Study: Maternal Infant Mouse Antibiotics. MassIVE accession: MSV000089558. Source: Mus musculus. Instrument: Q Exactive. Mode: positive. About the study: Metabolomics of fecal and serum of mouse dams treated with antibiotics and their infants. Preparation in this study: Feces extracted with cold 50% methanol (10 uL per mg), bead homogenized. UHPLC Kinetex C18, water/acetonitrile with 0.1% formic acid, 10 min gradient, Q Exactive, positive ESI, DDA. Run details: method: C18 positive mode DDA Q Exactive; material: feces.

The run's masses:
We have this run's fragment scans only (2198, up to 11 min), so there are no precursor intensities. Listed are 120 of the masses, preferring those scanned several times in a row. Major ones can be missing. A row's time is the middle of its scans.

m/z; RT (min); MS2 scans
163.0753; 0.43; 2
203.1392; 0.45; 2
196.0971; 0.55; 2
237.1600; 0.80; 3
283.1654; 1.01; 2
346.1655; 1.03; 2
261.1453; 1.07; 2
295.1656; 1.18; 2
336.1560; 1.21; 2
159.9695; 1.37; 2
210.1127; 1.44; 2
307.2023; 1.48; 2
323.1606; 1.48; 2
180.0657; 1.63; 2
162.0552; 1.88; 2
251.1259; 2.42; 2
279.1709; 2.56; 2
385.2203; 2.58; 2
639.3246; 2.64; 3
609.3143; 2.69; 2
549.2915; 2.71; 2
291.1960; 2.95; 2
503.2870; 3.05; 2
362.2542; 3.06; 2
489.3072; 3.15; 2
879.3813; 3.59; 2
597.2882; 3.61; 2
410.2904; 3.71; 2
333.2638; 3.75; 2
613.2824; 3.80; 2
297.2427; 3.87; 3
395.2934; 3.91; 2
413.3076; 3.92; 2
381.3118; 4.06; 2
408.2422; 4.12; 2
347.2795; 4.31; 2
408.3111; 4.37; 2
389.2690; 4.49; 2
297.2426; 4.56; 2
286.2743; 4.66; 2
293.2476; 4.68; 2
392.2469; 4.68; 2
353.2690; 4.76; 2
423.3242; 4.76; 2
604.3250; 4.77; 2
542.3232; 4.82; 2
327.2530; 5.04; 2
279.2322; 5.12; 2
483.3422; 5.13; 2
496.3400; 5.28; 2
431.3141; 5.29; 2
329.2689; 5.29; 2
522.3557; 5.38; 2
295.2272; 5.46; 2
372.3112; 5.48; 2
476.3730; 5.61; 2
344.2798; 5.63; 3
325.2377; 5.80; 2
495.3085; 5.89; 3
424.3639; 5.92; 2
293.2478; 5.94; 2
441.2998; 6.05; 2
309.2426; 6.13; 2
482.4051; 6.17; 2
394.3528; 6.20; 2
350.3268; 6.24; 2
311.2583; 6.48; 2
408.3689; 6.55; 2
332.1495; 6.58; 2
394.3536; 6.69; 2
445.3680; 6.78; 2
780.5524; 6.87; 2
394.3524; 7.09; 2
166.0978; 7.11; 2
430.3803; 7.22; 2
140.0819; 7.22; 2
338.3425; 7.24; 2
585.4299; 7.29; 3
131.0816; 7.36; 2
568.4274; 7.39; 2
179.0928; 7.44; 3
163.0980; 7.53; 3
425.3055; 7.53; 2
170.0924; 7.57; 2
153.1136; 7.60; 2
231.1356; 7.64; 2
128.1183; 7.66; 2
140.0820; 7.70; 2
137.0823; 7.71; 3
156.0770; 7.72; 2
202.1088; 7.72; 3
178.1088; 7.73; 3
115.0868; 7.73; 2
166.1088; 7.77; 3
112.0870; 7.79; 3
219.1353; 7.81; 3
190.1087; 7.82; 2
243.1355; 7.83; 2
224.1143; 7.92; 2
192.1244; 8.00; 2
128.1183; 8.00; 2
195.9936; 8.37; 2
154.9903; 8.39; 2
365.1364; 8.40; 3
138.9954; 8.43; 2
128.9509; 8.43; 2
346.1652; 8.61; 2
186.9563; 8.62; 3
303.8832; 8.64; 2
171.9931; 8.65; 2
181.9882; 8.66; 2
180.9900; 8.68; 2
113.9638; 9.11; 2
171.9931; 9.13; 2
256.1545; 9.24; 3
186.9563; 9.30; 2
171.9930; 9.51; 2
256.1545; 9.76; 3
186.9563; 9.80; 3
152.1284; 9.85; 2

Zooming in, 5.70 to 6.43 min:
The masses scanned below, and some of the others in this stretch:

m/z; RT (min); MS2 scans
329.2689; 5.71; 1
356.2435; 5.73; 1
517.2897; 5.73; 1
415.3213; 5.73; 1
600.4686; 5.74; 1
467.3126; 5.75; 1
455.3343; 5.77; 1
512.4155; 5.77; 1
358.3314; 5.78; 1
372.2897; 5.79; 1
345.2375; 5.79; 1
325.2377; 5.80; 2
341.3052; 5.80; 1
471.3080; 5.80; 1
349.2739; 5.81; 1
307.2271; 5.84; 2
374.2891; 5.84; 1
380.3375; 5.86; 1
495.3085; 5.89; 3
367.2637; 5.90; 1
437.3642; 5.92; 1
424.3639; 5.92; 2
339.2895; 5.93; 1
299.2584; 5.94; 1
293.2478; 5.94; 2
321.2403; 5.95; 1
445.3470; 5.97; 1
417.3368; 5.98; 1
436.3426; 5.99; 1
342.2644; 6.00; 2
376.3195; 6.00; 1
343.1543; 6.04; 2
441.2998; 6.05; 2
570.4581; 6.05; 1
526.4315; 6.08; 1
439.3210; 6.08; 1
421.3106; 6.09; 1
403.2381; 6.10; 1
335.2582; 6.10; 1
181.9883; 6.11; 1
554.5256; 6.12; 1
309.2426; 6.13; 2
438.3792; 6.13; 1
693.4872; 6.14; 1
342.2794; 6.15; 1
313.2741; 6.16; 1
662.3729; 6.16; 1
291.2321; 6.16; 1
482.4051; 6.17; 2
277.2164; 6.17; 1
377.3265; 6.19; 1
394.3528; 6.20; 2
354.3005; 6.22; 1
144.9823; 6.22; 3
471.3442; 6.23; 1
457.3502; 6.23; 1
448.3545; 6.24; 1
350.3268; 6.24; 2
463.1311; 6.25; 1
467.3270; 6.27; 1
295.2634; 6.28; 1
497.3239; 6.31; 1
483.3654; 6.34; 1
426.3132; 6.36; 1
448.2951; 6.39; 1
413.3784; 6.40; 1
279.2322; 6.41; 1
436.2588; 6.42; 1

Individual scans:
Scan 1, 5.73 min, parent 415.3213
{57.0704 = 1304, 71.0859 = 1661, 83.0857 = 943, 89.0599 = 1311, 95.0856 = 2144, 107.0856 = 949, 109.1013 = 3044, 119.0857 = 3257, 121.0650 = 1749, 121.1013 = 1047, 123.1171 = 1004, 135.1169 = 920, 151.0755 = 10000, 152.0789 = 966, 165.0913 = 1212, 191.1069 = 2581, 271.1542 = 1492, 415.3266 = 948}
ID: Composition C27H43O3+; not identified further.
Annotated peaks:
191.1069 C12H15O2+
165.0913 C10H13O2+
151.0755 C9H11O2+
135.1169 C10H15+
123.1171 C9H15+
121.0650 C8H9O+
119.0857 C9H11+
109.1013 C8H13+
107.0856 C8H11+
95.0856 C7H11+
83.0857 C6H11+
71.0859 C5H11+
57.0704 C4H9+

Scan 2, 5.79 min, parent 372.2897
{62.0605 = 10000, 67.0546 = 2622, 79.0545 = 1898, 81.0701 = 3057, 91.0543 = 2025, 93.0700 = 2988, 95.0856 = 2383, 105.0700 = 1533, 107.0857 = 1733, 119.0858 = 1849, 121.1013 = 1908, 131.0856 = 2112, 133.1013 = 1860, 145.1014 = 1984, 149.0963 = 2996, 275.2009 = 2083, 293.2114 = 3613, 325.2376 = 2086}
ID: NAE 22:6, C24H37NO2, [M+H]+; N-acylethanolamine by its class-specific fragments. Double-bond position and branching are not determined.
Annotated peaks:
275.2009 C18H27O2+ loss of C6H11N
149.0963 C10H13O+
145.1014 C11H13+
133.1013 C10H13+
131.0856 C10H11+
119.0858 C9H11+
107.0857 C8H11+
105.0700 C8H9+
95.0856 C7H11+
93.0700 C7H9+
91.0543 C7H7+
81.0701 C6H9+
79.0545 C6H7+
67.0546 C5H7+
62.0605 C2H8NO+

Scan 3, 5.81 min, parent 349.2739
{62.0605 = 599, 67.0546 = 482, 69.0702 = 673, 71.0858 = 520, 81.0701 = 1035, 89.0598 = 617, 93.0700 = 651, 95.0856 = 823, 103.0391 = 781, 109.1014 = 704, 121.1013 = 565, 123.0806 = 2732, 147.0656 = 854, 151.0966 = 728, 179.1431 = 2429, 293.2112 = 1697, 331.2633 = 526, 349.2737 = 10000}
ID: Composition C22H37O3+; not identified further.
Annotated peaks:
349.2737 C22H37O3+ (precursor)
331.2633 C22H35O2+ loss of H2O
293.2112 C18H29O3+ loss of C4H8
179.1431 C12H19O+
123.0806 C8H11O+
109.1014 C8H13+
103.0391 C4H7O3+
95.0856 C7H11+
93.0700 C7H9+
81.0701 C6H9+
71.0858 C5H11+
69.0702 C5H9+
67.0546 C5H7+

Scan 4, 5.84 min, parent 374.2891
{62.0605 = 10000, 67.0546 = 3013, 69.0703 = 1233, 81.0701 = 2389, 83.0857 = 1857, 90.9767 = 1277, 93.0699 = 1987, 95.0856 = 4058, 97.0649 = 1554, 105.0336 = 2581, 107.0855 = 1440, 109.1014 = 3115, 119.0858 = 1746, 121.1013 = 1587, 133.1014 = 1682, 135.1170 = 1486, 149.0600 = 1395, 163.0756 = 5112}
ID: Tentative composition C20H40NO5+. A better scan would help confirm this.
Annotated peaks:
163.0756 C10H11O2+
149.0600 C9H9O2+
135.1170 C10H15+
133.1014 C10H13+
119.0858 C9H11+
109.1014 C8H13+
107.0855 C8H11+
105.0336 C7H5O+
97.0649 C6H9O+
95.0856 C7H11+
93.0699 C7H9+
83.0857 C6H11+
81.0701 C6H9+
69.0703 C5H9+
67.0546 C5H7+

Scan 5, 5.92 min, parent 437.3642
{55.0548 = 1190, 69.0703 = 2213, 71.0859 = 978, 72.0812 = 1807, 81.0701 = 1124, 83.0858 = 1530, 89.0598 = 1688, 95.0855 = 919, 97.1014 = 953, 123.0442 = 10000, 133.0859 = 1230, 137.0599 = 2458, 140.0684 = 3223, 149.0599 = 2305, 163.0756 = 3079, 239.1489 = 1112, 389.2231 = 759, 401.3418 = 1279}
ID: Likely formula C27H48O4 ([M+H]+, ion C27H49O4+). Class: Fatty Acyls.
Possible structures for C27H48O4 [M+H]+ (probability):
CCCCCCC(O)C(O)CCCCCCCCCCCCCc1cc(O)cc(O)c1 (in silico) 0.05
OCCCCCCCCCCCCCCCCCCCC(O)Cc1cc(O)cc(O)c1 (in silico) 0.05
CCCCCCCCC(O)C(O)CCCCCCCCCCCc1cc(O)cc(O)c1 (in silico) 0.04
not listed 0.86
Annotated peaks:
401.3418 C27H45O2+ loss of 2 H2O
163.0756 C10H11O2+
149.0599 C9H9O2+
137.0599 C8H9O2+
123.0442 C7H7O2+
97.1014 C7H13+
95.0855 C7H11+
83.0858 C6H11+
81.0701 C6H9+
71.0859 C5H11+
69.0703 C5H9+
55.0548 C4H7+

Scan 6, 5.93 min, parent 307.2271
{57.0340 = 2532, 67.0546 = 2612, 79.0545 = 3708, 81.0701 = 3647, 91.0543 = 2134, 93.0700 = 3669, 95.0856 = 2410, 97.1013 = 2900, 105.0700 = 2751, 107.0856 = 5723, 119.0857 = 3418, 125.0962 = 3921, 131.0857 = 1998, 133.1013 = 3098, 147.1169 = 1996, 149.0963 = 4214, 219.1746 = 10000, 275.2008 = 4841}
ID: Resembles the [M+H]+ spectrum of FA 18:4;O (m/z 293.2111); the precursor differs by +CH2. Formula C19H30O3, [M+H]+. Probably one more CH2 (methylated form or homolog); the site is not known. Treat the relationship as a lead only.
Annotated peaks:
275.2008 C18H27O2+ loss of CH4O
149.0963 C10H13O+
147.1169 C11H15+
133.1013 C10H13+
131.0857 C10H11+
125.0962 C8H13O+
119.0857 C9H11+
107.0856 C8H11+
105.0700 C8H9+
97.1013 C7H13+
95.0856 C7H11+
93.0700 C7H9+
91.0543 C7H7+
81.0701 C6H9+
79.0545 C6H7+
67.0546 C5H7+

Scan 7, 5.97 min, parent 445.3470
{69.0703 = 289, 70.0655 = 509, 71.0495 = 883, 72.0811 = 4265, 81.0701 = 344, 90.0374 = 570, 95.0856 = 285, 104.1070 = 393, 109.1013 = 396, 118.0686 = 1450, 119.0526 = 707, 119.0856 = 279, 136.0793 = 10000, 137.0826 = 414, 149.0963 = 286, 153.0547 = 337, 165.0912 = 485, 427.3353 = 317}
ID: Small ions: 72.0811 C4H10N+, 71.0495 C4H7O+, 70.0655 C4H8N+.

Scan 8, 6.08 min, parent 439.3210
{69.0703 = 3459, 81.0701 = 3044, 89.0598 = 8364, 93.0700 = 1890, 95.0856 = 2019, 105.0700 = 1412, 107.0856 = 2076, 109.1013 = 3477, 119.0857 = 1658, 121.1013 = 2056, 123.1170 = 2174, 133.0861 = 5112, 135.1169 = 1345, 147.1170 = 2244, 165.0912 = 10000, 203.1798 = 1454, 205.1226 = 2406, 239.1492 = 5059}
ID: Tentative composition C29H43O3+. Class: Prenol lipids.
Annotated peaks:
205.1226 C13H17O2+
203.1798 C15H23+
165.0912 C10H13O2+
147.1170 C11H15+
135.1169 C10H15+
123.1170 C9H15+
119.0857 C9H11+
109.1013 C8H13+
107.0856 C8H11+
105.0700 C8H9+
95.0856 C7H11+
93.0700 C7H9+
81.0701 C6H9+
69.0703 C5H9+

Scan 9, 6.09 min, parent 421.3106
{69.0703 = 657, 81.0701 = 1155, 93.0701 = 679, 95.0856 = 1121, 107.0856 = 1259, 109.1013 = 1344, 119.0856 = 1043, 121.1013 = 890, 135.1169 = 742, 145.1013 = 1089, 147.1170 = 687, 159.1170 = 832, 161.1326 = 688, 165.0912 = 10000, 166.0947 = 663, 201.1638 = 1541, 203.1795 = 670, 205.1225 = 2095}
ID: Tentative composition C29H41O2+.
Possible structures (probability):
CC(C)=CCCC(C)=CC=CC(C)=CC=CC1(C)CCc2c(C)c(O)c(C)c(C)c2O1 as [M+H]+ 0.19
COc1cc(C)c(OC)c(CC=C(C)CC(O)C=C(C)CCC=C(C)C(O)CC=C(C)C)c1 as [M+H-2H2O]+ (in silico) 0.05
CC(=CCCC(C)=CCCC1(C)CCc2c(C)c(O)c(C)c(C)c2O1)CCC=C(CO)CO as [M+H-2H2O]+ 0.03
not listed 0.73
Annotated peaks:
205.1225 C13H17O2+
203.1795 C15H23+
201.1638 C15H21+
165.0912 C10H13O2+
161.1326 C12H17+
159.1170 C12H15+
147.1170 C11H15+
145.1013 C11H13+
135.1169 C10H15+
119.0856 C9H11+
109.1013 C8H13+
107.0856 C8H11+
95.0856 C7H11+
93.0701 C7H9+
81.0701 C6H9+
69.0703 C5H9+

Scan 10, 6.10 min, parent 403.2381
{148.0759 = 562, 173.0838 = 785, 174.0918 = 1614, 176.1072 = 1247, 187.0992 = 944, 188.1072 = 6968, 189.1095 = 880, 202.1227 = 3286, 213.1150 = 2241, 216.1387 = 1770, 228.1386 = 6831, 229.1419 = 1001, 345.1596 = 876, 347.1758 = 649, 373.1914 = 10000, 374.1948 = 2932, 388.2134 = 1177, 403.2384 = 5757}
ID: Tentative formulas, best first: C26H31N2O2+ 0.79. If right, neutral C26H30N2O2, [M+H]+. Under C26H31N2O2+: fragment formulas: 373.1914 C24H25N2O2+, 347.1758 C22H23N2O2+, 345.1596 C22H21N2O2+, 228.1386 C15H18NO+, 216.1387 C14H18NO+, 202.1227 C13H16NO+, 188.1072 C12H14NO+, 176.1072 C11H14NO+, 174.0918 C11H12NO+, 148.0759 C9H10NO+.

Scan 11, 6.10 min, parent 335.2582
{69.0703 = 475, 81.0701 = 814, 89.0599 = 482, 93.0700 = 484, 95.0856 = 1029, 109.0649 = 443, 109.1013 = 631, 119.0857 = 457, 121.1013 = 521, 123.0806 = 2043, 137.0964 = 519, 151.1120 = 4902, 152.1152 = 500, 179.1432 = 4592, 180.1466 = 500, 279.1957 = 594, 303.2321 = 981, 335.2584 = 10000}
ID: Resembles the [M+H-H2O]+ spectrum of FA 18:3;O (m/z 277.2162); the precursor differs by +C3H6O. Ion formula C21H35O3+. Treat the relationship as a lead only.
Annotated peaks:
335.2584 C21H35O3+ (precursor)
179.1432 C12H19O+
151.1120 C10H15O+
137.0964 C9H13O+
123.0806 C8H11O+
119.0857 C9H11+
109.1013 C8H13+
109.0649 C7H9O+
95.0856 C7H11+
93.0700 C7H9+
81.0701 C6H9+
69.0703 C5H9+

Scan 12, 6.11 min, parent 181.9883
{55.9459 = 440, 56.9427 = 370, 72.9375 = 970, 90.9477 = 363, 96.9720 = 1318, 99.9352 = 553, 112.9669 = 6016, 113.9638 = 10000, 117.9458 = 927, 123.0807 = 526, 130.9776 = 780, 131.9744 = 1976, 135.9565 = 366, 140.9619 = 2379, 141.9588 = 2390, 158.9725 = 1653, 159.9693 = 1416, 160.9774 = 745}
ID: Likely inorganic or metal-containing ion.

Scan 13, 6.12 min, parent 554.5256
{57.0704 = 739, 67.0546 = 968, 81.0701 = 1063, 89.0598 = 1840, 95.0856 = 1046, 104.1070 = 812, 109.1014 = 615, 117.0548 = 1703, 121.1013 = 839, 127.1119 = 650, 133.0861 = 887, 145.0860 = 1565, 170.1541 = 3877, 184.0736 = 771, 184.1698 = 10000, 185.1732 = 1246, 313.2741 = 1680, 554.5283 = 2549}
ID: Tentative formulas, best first: C33H68N3O3+ 0.18. Small ions: 170.1541 C10H20NO+, 145.0860 C7H13O3+, 133.0861 C6H13O3+, 127.1119 C8H15O+, 117.0548 C5H9O3+, 109.1014 C8H13+, 104.1070 C5H14NO+, 95.0856 C7H11+, 89.0598 C4H9O2+, 81.0701 C6H9+, 67.0546 C5H7+, 57.0704 C4H9+. Possible markers: 89.0598 (polyethylene glycol unit).

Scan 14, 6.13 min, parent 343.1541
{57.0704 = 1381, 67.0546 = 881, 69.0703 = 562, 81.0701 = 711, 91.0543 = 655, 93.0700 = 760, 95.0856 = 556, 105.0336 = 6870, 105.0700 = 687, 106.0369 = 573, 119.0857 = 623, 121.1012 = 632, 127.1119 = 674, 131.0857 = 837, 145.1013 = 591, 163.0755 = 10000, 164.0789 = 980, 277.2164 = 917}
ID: [M+H]+ of C20H22O5; probably Di(propylene glycol) dibenzoate, CC(COCC(C)OC(=O)c1ccccc1)OC(=O)c1ccccc1 or a near isomer. A better scan would help confirm this.
Possible structures for C20H22O5 [M+H]+ (probability):
Di(propylene glycol) dibenzoate, CC(COCC(C)OC(=O)c1ccccc1)OC(=O)c1ccccc1 0.29
1-(1-benzoyloxypropoxy)propyl benzoate, CCC(OC(=O)c1ccccc1)OC(CC)OC(=O)c1ccccc1 0.16
2-(2-benzoyloxypropoxy)propyl benzoate, CC(COC(=O)c1ccccc1)OCC(C)OC(=O)c1ccccc1 0.08
2-(1-benzoyloxypropan-2-yloxy)propyl benzoate, CC(COC(=O)c1ccccc1)OC(C)COC(=O)c1ccccc1 0.06
3-(3-benzoyloxypropoxy)propyl benzoate, O=C(OCCCOCCCOC(=O)c1ccccc1)c1ccccc1 0.06
not listed 0.35
Annotated peaks:
163.0755 C10H11O2+
145.1013 C11H13+
131.0857 C10H11+
127.1119 C8H15O+
119.0857 C9H11+
105.0700 C8H9+
105.0336 C7H5O+
95.0856 C7H11+
93.0700 C7H9+
91.0543 C7H7+
81.0701 C6H9+
69.0703 C5H9+
67.0546 C5H7+
57.0704 C4H9+

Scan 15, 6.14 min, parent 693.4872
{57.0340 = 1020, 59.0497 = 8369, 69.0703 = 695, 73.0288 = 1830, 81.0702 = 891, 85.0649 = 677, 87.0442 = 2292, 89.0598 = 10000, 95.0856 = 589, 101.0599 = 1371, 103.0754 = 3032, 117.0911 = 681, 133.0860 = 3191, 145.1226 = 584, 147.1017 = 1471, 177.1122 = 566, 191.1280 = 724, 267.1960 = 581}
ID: Small ions: 147.1017 C7H15O3+, 145.1226 C8H17O2+, 133.0860 C6H13O3+, 117.0911 C6H13O2+, 103.0754 C5H11O2+, 101.0599 C5H9O2+, 95.0856 C7H11+, 89.0598 C4H9O2+, 87.0442 C4H7O2+, 85.0649 C5H9O+, 81.0702 C6H9+, 73.0288 C3H5O2+, 69.0703 C5H9+, 59.0497 C3H7O+, 57.0340 C3H5O+. Possible markers: 133.0860 (polyethylene glycol unit), 89.0598 (polyethylene glycol unit).

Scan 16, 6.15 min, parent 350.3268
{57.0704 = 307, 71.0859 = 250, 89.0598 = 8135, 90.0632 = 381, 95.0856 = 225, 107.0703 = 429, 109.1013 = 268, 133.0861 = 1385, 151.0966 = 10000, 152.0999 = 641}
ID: [M+NH4]+ of C19H40O4; a weak lead is 2-[2-(2-tridecoxyethoxy)ethoxy]ethanol, CCCCCCCCCCCCCOCCOCCOCCO or something close to it. Class: Organooxygen compounds.
Annotated peaks:
151.0966 C6H15O4+
107.0703 C4H11O3+

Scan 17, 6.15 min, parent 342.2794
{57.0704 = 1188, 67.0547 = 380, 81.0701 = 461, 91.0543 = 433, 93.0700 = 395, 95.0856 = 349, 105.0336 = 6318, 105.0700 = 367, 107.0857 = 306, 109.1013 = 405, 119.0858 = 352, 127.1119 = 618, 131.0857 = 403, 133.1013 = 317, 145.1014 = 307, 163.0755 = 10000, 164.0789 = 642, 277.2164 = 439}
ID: Small ions: 127.1119 C8H15O+, 57.0704 C4H9+.

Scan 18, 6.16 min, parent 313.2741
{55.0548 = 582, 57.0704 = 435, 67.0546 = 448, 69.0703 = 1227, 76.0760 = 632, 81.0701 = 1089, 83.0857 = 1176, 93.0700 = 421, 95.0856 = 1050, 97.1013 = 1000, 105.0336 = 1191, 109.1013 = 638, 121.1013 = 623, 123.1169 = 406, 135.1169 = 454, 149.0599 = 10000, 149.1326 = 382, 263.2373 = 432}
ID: Composition C19H37O3+; not identified further. May be an in-source fragment.

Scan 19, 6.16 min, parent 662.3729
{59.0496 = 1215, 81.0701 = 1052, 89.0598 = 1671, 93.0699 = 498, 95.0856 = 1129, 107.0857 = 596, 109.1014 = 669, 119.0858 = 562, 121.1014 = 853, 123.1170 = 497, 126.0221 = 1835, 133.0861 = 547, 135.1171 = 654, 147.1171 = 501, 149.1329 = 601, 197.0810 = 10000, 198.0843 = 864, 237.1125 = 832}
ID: Tentative composition C36H56NO8S+.
Possible structures for C36H55NO8S [M+H]+ (probability):
COc1c(O)c(C)c(CC=C(C)CCC=C(C)CCC=C(C)CCC=C(C)CCC=C(C)C(=O)NCCS(=O)(=O)O)c(O)c1OC (in silico) 0.11
not listed 0.89
Annotated peaks:
237.1125 C13H17O4+
197.0810 C10H13O4+
149.1329 C11H17+
147.1171 C11H15+
135.1171 C10H15+
126.0221 C2H8NO3S+
123.1170 C9H15+
119.0858 C9H11+
109.1014 C8H13+
107.0857 C8H11+
95.0856 C7H11+
93.0699 C7H9+
81.0701 C6H9+
59.0496 C3H7O+

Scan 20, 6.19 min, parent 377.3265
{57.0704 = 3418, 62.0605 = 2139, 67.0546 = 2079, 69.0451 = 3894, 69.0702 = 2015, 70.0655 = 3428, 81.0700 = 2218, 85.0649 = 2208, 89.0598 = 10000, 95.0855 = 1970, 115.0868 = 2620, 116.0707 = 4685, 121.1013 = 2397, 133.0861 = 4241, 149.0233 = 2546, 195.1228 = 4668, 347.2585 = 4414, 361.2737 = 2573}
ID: Small ions: 133.0861 C6H13O3+, 116.0707 C5H10NO2+, 115.0868 C5H11N2O+, 95.0855 C7H11+, 89.0598 C4H9O2+, 85.0649 C5H9O+, 81.0700 C6H9+, 70.0655 C4H8N+, 69.0702 C5H9+, 69.0451 C3H5N2+, 67.0546 C5H7+, 62.0605 C2H8NO+, 57.0704 C4H9+. Possible markers: 133.0861 (polyethylene glycol unit), 89.0598 (polyethylene glycol unit), 70.0655 (proline immonium).

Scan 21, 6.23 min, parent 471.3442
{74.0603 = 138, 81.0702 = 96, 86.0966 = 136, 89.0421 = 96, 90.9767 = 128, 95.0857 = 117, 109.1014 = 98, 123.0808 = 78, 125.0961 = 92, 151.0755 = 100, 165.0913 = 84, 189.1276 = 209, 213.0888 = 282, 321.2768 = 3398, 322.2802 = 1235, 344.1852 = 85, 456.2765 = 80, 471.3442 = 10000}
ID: Tentative composition C28H48NaO4+. A better scan would help confirm this.
Annotated peaks:
471.3442 C28H48NaO4+ (precursor)
321.2768 C19H38NaO2+
213.0888 C12H14NaO2+
189.1276 C13H17O+

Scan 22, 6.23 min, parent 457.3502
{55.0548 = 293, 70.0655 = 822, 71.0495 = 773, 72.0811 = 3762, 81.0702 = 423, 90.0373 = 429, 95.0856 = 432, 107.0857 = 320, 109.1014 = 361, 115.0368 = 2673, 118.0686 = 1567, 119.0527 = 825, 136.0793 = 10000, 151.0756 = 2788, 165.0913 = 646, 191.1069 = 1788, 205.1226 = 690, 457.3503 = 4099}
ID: Small ions: 165.0913 C10H13O2+, 151.0756 C9H11O2+, 72.0811 C4H10N+, 71.0495 C4H7O+, 70.0655 C4H8N+.

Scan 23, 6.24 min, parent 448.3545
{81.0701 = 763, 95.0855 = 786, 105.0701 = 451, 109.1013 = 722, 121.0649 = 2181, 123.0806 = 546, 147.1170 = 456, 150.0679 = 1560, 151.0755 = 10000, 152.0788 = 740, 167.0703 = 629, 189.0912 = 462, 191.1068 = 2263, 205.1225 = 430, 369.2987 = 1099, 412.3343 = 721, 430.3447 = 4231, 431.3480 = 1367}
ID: Tentative formulas, best first: C26H46N3O3+ 0.76. If right, neutral C26H45N3O3, [M+H]+. Under C26H46N3O3+: peaks explained: 430.3447 C26H44N3O2+, 205.1225 C13H17O2+, 191.1068 C12H15O2+, 189.0912 C12H13O2+, 167.0703 C9H11O3+, 151.0755 C9H11O2+, 147.1170 C11H15+, 123.0806 C8H11O+, 121.0649 C8H9O+, 109.1013 C8H13+, 105.0701 C8H9+, 95.0855 C7H11+, 81.0701 C6H9+. Precursor loses H2O to 430.3447.

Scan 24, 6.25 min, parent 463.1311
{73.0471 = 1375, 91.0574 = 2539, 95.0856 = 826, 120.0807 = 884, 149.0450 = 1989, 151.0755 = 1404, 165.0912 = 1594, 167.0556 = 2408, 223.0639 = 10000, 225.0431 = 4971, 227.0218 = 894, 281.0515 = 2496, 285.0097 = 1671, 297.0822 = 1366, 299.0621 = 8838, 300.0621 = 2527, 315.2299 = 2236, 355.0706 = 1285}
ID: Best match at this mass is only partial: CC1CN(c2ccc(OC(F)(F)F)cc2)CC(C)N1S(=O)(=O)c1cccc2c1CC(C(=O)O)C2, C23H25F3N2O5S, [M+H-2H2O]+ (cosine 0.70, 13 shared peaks). Small ions: 151.0755 C9H11O2+, 149.0450 C5H9O5+, 120.0807 C8H10N+, 95.0856 C7H11+.

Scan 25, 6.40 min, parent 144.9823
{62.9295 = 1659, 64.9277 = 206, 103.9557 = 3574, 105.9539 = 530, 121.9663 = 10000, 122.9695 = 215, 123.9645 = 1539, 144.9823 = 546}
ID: Likely inorganic or metal-containing ion.

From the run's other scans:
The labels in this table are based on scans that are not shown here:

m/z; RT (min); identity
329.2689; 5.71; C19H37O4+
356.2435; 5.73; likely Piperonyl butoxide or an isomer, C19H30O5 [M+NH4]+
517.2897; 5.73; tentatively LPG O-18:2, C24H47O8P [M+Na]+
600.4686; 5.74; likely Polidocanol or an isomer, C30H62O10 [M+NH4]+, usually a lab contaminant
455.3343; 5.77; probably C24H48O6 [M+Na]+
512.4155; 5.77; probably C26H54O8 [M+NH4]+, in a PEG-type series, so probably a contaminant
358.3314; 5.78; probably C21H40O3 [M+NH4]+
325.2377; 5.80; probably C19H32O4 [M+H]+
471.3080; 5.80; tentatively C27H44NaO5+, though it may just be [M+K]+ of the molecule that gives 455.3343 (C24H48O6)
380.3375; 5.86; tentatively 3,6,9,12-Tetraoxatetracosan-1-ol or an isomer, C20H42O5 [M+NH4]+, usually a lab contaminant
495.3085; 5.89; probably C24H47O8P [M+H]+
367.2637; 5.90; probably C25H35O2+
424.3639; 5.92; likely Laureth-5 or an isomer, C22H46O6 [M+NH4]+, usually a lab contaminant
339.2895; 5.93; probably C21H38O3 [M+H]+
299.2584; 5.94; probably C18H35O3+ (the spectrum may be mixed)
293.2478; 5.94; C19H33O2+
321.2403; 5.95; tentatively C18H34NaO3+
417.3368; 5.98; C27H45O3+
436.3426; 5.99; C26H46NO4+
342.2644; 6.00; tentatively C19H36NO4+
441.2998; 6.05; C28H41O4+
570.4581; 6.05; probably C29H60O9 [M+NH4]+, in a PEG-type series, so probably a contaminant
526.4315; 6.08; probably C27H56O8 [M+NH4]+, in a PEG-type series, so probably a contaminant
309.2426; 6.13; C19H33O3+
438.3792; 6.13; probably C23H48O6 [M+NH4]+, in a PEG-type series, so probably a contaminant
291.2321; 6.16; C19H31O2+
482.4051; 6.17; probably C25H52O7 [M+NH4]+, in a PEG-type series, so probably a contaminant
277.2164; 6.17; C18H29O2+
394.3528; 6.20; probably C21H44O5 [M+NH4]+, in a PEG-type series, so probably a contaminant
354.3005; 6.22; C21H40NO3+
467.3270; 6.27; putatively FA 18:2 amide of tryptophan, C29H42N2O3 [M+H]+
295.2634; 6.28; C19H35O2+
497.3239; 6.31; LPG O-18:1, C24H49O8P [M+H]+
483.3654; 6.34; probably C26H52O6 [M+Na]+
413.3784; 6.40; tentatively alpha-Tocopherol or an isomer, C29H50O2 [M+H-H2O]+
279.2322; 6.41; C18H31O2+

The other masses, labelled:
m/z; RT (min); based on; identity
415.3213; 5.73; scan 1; C27H43O3+
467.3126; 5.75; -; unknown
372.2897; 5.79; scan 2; NAE 22:6, C24H37NO2 [M+H]+
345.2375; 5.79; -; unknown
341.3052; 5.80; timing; probably [M+H]+ of the molecule that gives 358.3314 (C21H40O3)
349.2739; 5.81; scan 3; C22H37O3+
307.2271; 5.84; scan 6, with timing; probably [M+H-H2O]+ of the molecule that gives 325.2377 (C19H32O4)
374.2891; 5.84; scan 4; tentatively C20H40NO5+
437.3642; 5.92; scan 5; probably C27H48O4 [M+H]+
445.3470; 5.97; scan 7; unknown
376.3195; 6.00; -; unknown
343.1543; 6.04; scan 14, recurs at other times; likely Di(propylene glycol) dibenzoate or an isomer, C20H22O5 [M+H]+, usually a lab contaminant (perhaps background, or a peak's tail)
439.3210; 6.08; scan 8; tentatively C29H43O3+
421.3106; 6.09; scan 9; tentatively C29H41O2+
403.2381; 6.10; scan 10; unknown
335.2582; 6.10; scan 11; C21H35O3+
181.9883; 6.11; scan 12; probably an inorganic or metal-containing ion
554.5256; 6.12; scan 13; unknown
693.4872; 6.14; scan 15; unknown
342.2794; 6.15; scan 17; unknown
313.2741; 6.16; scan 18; probably C19H37O3+
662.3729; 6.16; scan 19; tentatively C36H56NO8S+
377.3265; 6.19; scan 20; unknown
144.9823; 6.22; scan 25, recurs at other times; probably an inorganic or metal-containing ion (perhaps background, or a peak's tail)
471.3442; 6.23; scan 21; tentatively C28H48NaO4+
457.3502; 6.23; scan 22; unknown
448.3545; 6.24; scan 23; unknown
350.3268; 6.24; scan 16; tentatively 2-[2-(2-tridecoxyethoxy)ethoxy]ethanol or an isomer, C19H40O4 [M+NH4]+, usually a lab contaminant
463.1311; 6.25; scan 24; unknown
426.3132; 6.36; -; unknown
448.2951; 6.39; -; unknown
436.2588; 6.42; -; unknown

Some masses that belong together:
- At 5.78 min, 2 masses probably come from one molecule, C21H40O3: 358.3314 [M+NH4]+ and 341.3052 [M+H]+.
- At 5.80 min, 2 masses probably come from one molecule, C19H32O4: 325.2377 [M+H]+ and 307.2271 [M+H-H2O]+.